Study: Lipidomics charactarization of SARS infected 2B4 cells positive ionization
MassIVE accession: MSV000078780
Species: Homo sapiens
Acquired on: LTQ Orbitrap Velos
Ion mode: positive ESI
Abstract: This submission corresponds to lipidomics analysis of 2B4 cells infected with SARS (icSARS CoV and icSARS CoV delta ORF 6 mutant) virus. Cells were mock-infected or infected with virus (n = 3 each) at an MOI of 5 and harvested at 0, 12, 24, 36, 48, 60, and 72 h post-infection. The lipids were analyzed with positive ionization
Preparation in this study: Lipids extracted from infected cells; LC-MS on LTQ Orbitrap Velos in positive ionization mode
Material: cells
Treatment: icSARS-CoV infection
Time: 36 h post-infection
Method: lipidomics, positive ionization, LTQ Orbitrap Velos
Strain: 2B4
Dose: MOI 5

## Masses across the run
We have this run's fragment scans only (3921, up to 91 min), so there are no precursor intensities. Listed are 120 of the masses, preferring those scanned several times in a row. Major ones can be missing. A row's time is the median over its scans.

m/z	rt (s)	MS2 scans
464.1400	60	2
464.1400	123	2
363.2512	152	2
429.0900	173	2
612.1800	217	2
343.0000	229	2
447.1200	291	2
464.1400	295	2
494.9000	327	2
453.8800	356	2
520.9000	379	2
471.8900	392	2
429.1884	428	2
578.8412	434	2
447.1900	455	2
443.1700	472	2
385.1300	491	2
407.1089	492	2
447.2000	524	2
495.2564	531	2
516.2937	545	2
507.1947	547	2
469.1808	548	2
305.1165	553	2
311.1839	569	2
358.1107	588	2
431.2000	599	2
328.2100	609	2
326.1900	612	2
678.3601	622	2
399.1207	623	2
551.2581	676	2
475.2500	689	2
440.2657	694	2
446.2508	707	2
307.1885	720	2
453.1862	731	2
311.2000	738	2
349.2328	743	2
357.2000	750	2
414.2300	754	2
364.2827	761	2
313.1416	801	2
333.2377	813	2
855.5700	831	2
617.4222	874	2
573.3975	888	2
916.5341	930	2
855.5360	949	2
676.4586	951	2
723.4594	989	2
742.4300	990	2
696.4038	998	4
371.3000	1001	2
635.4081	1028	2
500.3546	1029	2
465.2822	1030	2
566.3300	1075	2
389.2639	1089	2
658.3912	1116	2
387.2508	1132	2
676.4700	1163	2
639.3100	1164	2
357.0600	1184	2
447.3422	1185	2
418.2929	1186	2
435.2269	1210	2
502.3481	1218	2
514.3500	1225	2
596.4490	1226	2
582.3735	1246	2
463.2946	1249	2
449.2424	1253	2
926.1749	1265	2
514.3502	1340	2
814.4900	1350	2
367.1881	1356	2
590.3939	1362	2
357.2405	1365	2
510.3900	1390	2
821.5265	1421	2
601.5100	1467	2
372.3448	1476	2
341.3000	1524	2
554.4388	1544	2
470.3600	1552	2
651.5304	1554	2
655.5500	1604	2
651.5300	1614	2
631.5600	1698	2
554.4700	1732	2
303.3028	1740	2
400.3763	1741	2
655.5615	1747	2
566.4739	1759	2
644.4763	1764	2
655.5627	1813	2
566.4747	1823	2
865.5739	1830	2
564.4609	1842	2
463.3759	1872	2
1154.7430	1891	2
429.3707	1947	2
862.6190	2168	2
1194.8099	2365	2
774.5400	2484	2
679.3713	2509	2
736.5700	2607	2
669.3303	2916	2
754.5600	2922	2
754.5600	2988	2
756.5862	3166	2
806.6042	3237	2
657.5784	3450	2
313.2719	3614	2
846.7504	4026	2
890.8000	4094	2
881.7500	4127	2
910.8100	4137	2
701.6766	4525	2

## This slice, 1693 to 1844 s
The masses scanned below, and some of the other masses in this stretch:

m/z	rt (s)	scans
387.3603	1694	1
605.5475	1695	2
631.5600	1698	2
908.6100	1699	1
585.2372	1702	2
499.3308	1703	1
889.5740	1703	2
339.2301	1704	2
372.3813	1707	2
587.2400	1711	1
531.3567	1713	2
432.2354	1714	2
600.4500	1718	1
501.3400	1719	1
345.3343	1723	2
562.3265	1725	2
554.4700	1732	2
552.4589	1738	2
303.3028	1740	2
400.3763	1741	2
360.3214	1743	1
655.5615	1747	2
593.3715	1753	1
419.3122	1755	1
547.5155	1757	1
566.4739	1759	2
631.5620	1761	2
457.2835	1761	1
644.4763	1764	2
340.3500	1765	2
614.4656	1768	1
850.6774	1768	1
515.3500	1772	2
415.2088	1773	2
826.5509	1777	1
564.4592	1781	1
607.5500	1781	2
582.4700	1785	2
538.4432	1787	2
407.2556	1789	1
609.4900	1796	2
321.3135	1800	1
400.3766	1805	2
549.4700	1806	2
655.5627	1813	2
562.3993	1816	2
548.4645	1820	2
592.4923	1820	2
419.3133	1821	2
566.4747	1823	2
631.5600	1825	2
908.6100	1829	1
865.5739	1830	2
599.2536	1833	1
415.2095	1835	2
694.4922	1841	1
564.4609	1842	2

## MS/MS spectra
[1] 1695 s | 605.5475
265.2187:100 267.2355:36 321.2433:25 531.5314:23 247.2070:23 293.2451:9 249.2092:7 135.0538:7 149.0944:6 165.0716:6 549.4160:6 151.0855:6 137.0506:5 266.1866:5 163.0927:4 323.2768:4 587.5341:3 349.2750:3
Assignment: The ion is C39H73O4+. This scan alone may not settle the call.

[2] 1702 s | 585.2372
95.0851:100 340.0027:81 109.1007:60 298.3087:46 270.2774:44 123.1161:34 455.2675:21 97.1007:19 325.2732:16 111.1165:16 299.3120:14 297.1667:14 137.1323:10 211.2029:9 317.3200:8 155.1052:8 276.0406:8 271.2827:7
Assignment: Low-mass fragments fit 137.1323 C10H17+, 123.1161 C9H15+, 111.1165 C8H15+, 109.1007 C8H13+, 97.1007 C7H13+, 95.0851 C7H11+. Tentative formulas, best first: C26H41N4O7S2+ 0.24.

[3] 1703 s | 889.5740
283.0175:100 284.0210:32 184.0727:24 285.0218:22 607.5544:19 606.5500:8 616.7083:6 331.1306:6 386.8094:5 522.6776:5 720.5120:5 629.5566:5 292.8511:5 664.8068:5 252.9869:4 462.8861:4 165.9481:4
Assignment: Tentative composition C47H86O13P+. This scan alone may not settle the call.

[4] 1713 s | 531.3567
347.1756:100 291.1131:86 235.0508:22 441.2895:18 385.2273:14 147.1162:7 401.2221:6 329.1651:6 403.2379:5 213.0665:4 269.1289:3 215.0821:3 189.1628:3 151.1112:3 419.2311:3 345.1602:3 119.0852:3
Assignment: Likely formula C32H51O4P ([M+H]+, ion C32H52O4P+). Class: Benzene and substituted derivatives.
Peaks: 147.1162 = C11H15+; 235.0508 = C12H12O3P+; 291.1131 = C16H20O3P+; 347.1756 = C20H28O3P+; 401.2221 = C24H34O3P+; 403.2379 = C24H36O3P+
Possible structures for C32H51O4P [M+H]+ (probability): CC(C)(C)c1ccc(OP(OCCCCO)Oc2ccc(C(C)(C)C)cc2C(C)(C)C)c(C(C)(C)C)c1 (in silico) 0.15; other 0.85

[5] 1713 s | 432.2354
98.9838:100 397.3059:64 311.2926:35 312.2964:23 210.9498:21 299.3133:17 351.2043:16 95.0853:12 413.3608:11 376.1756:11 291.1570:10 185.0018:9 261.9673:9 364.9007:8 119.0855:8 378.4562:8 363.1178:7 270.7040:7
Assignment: Low-mass fragments fit 119.0855 C9H11+, 95.0853 C7H11+.

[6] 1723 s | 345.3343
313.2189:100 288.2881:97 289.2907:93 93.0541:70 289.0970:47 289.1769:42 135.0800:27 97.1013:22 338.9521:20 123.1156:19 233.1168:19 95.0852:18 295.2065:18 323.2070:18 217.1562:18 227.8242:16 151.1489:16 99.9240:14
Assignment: Tentative composition C21H45O3+. This scan alone may not settle the call.

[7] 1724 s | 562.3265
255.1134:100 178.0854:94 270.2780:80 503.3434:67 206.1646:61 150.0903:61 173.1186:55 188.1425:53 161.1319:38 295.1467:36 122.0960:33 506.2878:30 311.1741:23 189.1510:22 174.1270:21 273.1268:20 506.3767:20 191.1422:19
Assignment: Low-mass fragments fit 174.1270 C12H16N+, 161.1319 C12H17+, 122.0960 C8H12N+.

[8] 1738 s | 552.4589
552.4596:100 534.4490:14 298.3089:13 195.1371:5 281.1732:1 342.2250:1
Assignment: Tentative composition C33H62NO5+. This scan alone may not settle the call.
Peaks: 195.1371 = C12H19O2+; 281.1732 = C16H25O4+; 298.3089 = C19H40NO+; 342.2250 = C18H32NO5+; 534.4490 = C33H60NO4+ (H2O lost); 552.4596 = precursor

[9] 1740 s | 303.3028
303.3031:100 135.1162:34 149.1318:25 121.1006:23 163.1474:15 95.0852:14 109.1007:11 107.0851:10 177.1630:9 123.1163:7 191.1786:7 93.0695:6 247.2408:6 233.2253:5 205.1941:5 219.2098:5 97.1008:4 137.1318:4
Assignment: The ion is C22H39+.
Peaks: 93.0695 = C7H9+; 95.0852 = C7H11+; 97.1008 = C7H13+; 107.0851 = C8H11+; 109.1007 = C8H13+; 121.1006 = C9H13+; 123.1163 = C9H15+; 135.1162 = C10H15+; 137.1318 = C10H17+; 149.1318 = C11H17+; 163.1474 = C12H19+; 177.1630 = C13H21+; 191.1786 = C14H23+; 205.1941 = C15H25+ (C7H14 lost); 219.2098 = C16H27+ (C6H12 lost); 233.2253 = C17H29+ (C5H10 lost); 247.2408 = C18H31+ (C4H8 lost); 303.3031 = precursor
Possible structures for C22H38 [M+H]+ (probability): CCC=CCC=CCC=CCC=CCCCCCCCCC (in silico) 0.11; other 0.89

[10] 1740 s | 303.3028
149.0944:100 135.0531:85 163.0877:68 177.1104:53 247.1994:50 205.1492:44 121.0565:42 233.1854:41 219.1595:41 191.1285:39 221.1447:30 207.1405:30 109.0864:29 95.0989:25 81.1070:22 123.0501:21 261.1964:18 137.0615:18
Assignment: The ion is C22H39+. This scan alone may not settle the call. Some main peaks are unassigned, so the spectrum may be mixed.

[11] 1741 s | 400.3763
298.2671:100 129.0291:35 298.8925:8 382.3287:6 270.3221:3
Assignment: Tentative composition C24H50NO3+. Some main peaks are unassigned, so the spectrum may be mixed.

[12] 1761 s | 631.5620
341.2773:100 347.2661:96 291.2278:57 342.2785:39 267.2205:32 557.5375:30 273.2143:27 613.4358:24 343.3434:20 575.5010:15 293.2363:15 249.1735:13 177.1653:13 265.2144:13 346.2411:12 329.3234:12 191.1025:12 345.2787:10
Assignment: The ion is C41H75O4+. This scan alone may not settle the call. Some main peaks are unassigned, so the spectrum may be mixed.

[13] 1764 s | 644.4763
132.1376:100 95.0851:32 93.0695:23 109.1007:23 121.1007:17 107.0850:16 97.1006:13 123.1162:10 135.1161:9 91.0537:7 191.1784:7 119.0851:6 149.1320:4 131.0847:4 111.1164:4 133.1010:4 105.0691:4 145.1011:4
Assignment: Low-mass fragments fit 135.1161 C10H15+, 132.1376 C7H18NO+, 123.1162 C9H15+, 121.1007 C9H13+, 119.0851 C9H11+, 109.1007 C8H13+, 107.0850 C8H11+, 97.1006 C7H13+, 95.0851 C7H11+, 93.0695 C7H9+, 91.0537 C7H7+. Tentative formulas, best first: C39H67NO4P+ 0.20.

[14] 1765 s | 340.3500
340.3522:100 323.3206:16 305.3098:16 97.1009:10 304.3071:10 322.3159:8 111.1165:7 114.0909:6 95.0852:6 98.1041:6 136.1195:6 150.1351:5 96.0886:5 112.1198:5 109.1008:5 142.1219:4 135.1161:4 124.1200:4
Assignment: Low-mass fragments fit 135.1161 C10H15+, 114.0909 C6H12NO+, 111.1165 C8H15+, 109.1008 C8H13+, 97.1009 C7H13+, 95.0852 C7H11+.

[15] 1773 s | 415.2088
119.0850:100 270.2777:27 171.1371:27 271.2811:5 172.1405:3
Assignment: Tentative composition C24H31O6+. This scan alone may not settle the call.
Peaks: 119.0850 = C9H11+; 171.1371 = C10H19O2+
Possible structures for C24H30O6 [M+H]+ (probability): Dimethyldibenzylidene sorbitol, Cc1ccc(C2OC3COC(c4ccc(C)c(C)c4)OC3C(C(O)CO)O2)cc1C 0.13; CCc1ccc(C2OC3COC(c4ccc(CC)cc4)OC3C(C(O)CO)O2)cc1 0.06; other 0.81

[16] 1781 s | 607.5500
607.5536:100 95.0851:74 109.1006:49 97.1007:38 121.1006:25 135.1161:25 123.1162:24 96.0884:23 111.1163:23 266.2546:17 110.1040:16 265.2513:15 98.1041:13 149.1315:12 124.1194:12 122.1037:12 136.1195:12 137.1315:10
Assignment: Low-mass fragments fit 149.1315 C11H17+, 137.1315 C10H17+, 135.1161 C10H15+, 123.1162 C9H15+, 121.1006 C9H13+, 111.1163 C8H15+, 109.1006 C8H13+, 97.1007 C7H13+, 95.0851 C7H11+.

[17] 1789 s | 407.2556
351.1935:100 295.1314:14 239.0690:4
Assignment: The ion is C27H35O3+.
Peaks: 295.1314 = C19H19O3+; 351.1935 = C23H27O3+ (C4H8 lost)

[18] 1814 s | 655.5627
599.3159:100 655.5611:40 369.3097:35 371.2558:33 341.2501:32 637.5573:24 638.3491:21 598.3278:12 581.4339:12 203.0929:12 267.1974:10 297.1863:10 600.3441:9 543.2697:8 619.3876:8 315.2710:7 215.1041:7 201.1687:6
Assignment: The ion is C43H75O4+. This scan alone may not settle the call. Some main peaks are unassigned, so the spectrum may be mixed.

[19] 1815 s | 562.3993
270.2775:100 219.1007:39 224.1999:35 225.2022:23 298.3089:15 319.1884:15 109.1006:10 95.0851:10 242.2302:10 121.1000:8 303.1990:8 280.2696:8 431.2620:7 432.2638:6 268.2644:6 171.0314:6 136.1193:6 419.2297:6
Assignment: Low-mass fragments fit 121.1000 C9H13+, 109.1006 C8H13+, 95.0851 C7H11+.

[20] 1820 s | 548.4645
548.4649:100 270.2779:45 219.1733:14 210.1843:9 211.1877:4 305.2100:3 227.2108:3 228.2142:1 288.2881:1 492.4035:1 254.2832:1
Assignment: Tentative composition C34H62NO4+. This scan alone may not settle the call.
Peaks: 210.1843 = C13H24NO+; 219.1733 = C15H23O+; 270.2779 = C17H36NO+; 305.2100 = C19H29O3+; 548.4649 = precursor

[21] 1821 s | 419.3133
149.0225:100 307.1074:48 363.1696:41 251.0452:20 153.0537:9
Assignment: Likely formula C26H42O4 ([M+H]+, ion C26H43O4+).

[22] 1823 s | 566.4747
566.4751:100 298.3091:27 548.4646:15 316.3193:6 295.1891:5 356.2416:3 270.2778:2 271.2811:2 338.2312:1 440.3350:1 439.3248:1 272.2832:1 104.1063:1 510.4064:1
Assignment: Tentative composition C34H64NO5+. This scan alone may not settle the call.
Peaks: 270.2778 = C17H36NO+; 295.1891 = C17H27O4+; 298.3091 = C19H40NO+; 316.3193 = C19H42NO2+; 338.2312 = C19H32NO4+; 356.2416 = C19H34NO5+; 440.3350 = C25H46NO5+; 548.4646 = C34H62NO4+ (H2O lost); 566.4751 = precursor

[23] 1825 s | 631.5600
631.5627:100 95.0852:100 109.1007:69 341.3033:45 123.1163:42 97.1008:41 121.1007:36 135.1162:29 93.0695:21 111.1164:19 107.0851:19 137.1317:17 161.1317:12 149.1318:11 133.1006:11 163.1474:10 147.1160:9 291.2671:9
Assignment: Likely formula C41H76O5 ([M+H-H2O]+, ion C41H75O4+). Class: Glycerolipids.
Peaks: 93.0695 = C7H9+; 95.0852 = C7H11+; 97.1008 = C7H13+; 107.0851 = C8H11+; 109.1007 = C8H13+; 111.1164 = C8H15+; 121.1007 = C9H13+; 123.1163 = C9H15+; 133.1006 = C10H13+; 135.1162 = C10H15+; 137.1317 = C10H17+; 147.1160 = C11H15+; 149.1318 = C11H17+; 161.1317 = C12H17+; 163.1474 = C12H19+; 291.2671 = C20H35O+; 341.3033 = C21H41O3+; 631.5627 = precursor

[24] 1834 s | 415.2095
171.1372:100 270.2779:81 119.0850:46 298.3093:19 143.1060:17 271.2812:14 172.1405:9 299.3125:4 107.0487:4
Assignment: Low-mass fragments fit 171.1372 C10H19O2+, 143.1060 C8H15O2+, 119.0850 C9H11+.

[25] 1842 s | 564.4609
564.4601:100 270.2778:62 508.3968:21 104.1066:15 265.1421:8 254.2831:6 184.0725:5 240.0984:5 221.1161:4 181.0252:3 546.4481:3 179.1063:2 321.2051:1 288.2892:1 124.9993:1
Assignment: Tentative formulas, best first: C34H62NO5+ 0.74. If right, neutral C34H61NO5, [M+H]+. Assuming C34H62NO5+: fragment formulas: 546.4481 C34H60NO4+, 508.3968 C30H54NO5+, 270.2778 C17H36NO+, 265.1421 C15H21O4+, 254.2831 C17H36N+, 221.1161 C13H17O3+, 104.1066 C5H14NO+.

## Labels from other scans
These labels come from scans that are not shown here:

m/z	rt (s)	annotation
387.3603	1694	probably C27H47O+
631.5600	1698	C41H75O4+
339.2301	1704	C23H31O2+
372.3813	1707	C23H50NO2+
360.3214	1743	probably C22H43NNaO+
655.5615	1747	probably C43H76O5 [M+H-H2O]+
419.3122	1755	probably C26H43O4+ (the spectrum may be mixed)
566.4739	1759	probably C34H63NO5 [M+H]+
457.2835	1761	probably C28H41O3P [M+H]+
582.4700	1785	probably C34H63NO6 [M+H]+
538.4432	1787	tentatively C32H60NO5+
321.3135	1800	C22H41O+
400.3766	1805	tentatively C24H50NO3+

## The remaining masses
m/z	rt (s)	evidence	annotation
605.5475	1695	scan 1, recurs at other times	probably C39H73O4+ (perhaps background, or a peak's tail)
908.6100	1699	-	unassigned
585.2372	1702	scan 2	unassigned
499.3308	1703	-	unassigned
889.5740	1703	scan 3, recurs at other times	tentatively C47H86O13P+ (perhaps background, or a peak's tail)
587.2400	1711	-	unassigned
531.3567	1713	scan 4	probably C32H51O4P [M+H]+
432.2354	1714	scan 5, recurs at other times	unassigned (perhaps background, or a peak's tail)
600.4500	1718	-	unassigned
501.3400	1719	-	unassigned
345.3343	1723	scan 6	tentatively C21H45O3+
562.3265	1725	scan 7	unassigned
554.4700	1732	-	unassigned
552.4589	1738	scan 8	tentatively C33H62NO5+
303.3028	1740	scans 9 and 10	C22H39+
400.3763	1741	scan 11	tentatively C24H50NO3+ (the spectrum may be mixed)
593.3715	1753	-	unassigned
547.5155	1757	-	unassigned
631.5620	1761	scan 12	probably C41H75O4+ (the spectrum may be mixed)
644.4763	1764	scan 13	unassigned
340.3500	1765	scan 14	unassigned
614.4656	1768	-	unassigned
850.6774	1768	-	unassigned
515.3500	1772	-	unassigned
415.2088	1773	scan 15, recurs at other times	tentatively C24H31O6+ (perhaps background, or a peak's tail)
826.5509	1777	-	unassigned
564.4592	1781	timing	probably [M+H-H2O]+ of the molecule that gives 582.4700 (C34H63NO6)
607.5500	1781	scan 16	unassigned
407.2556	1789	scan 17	C27H35O3+
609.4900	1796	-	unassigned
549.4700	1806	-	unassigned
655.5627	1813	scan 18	probably C43H75O4+ (the spectrum may be mixed)
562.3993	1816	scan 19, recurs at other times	unassigned (perhaps background, or a peak's tail)
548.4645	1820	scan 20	tentatively C34H62NO4+
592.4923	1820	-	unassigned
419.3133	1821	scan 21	probably C26H42O4 [M+H]+
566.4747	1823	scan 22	tentatively C34H64NO5+
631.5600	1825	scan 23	probably C41H76O5 [M+H-H2O]+
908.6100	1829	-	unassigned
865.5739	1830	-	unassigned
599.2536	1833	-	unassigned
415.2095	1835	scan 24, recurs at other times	unassigned (perhaps background, or a peak's tail)
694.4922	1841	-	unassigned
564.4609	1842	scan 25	unassigned

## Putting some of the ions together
- At 1785 s, 2 masses probably come from one molecule, C34H63NO6: 582.4700 [M+H]+ and 564.4592 [M+H-H2O]+.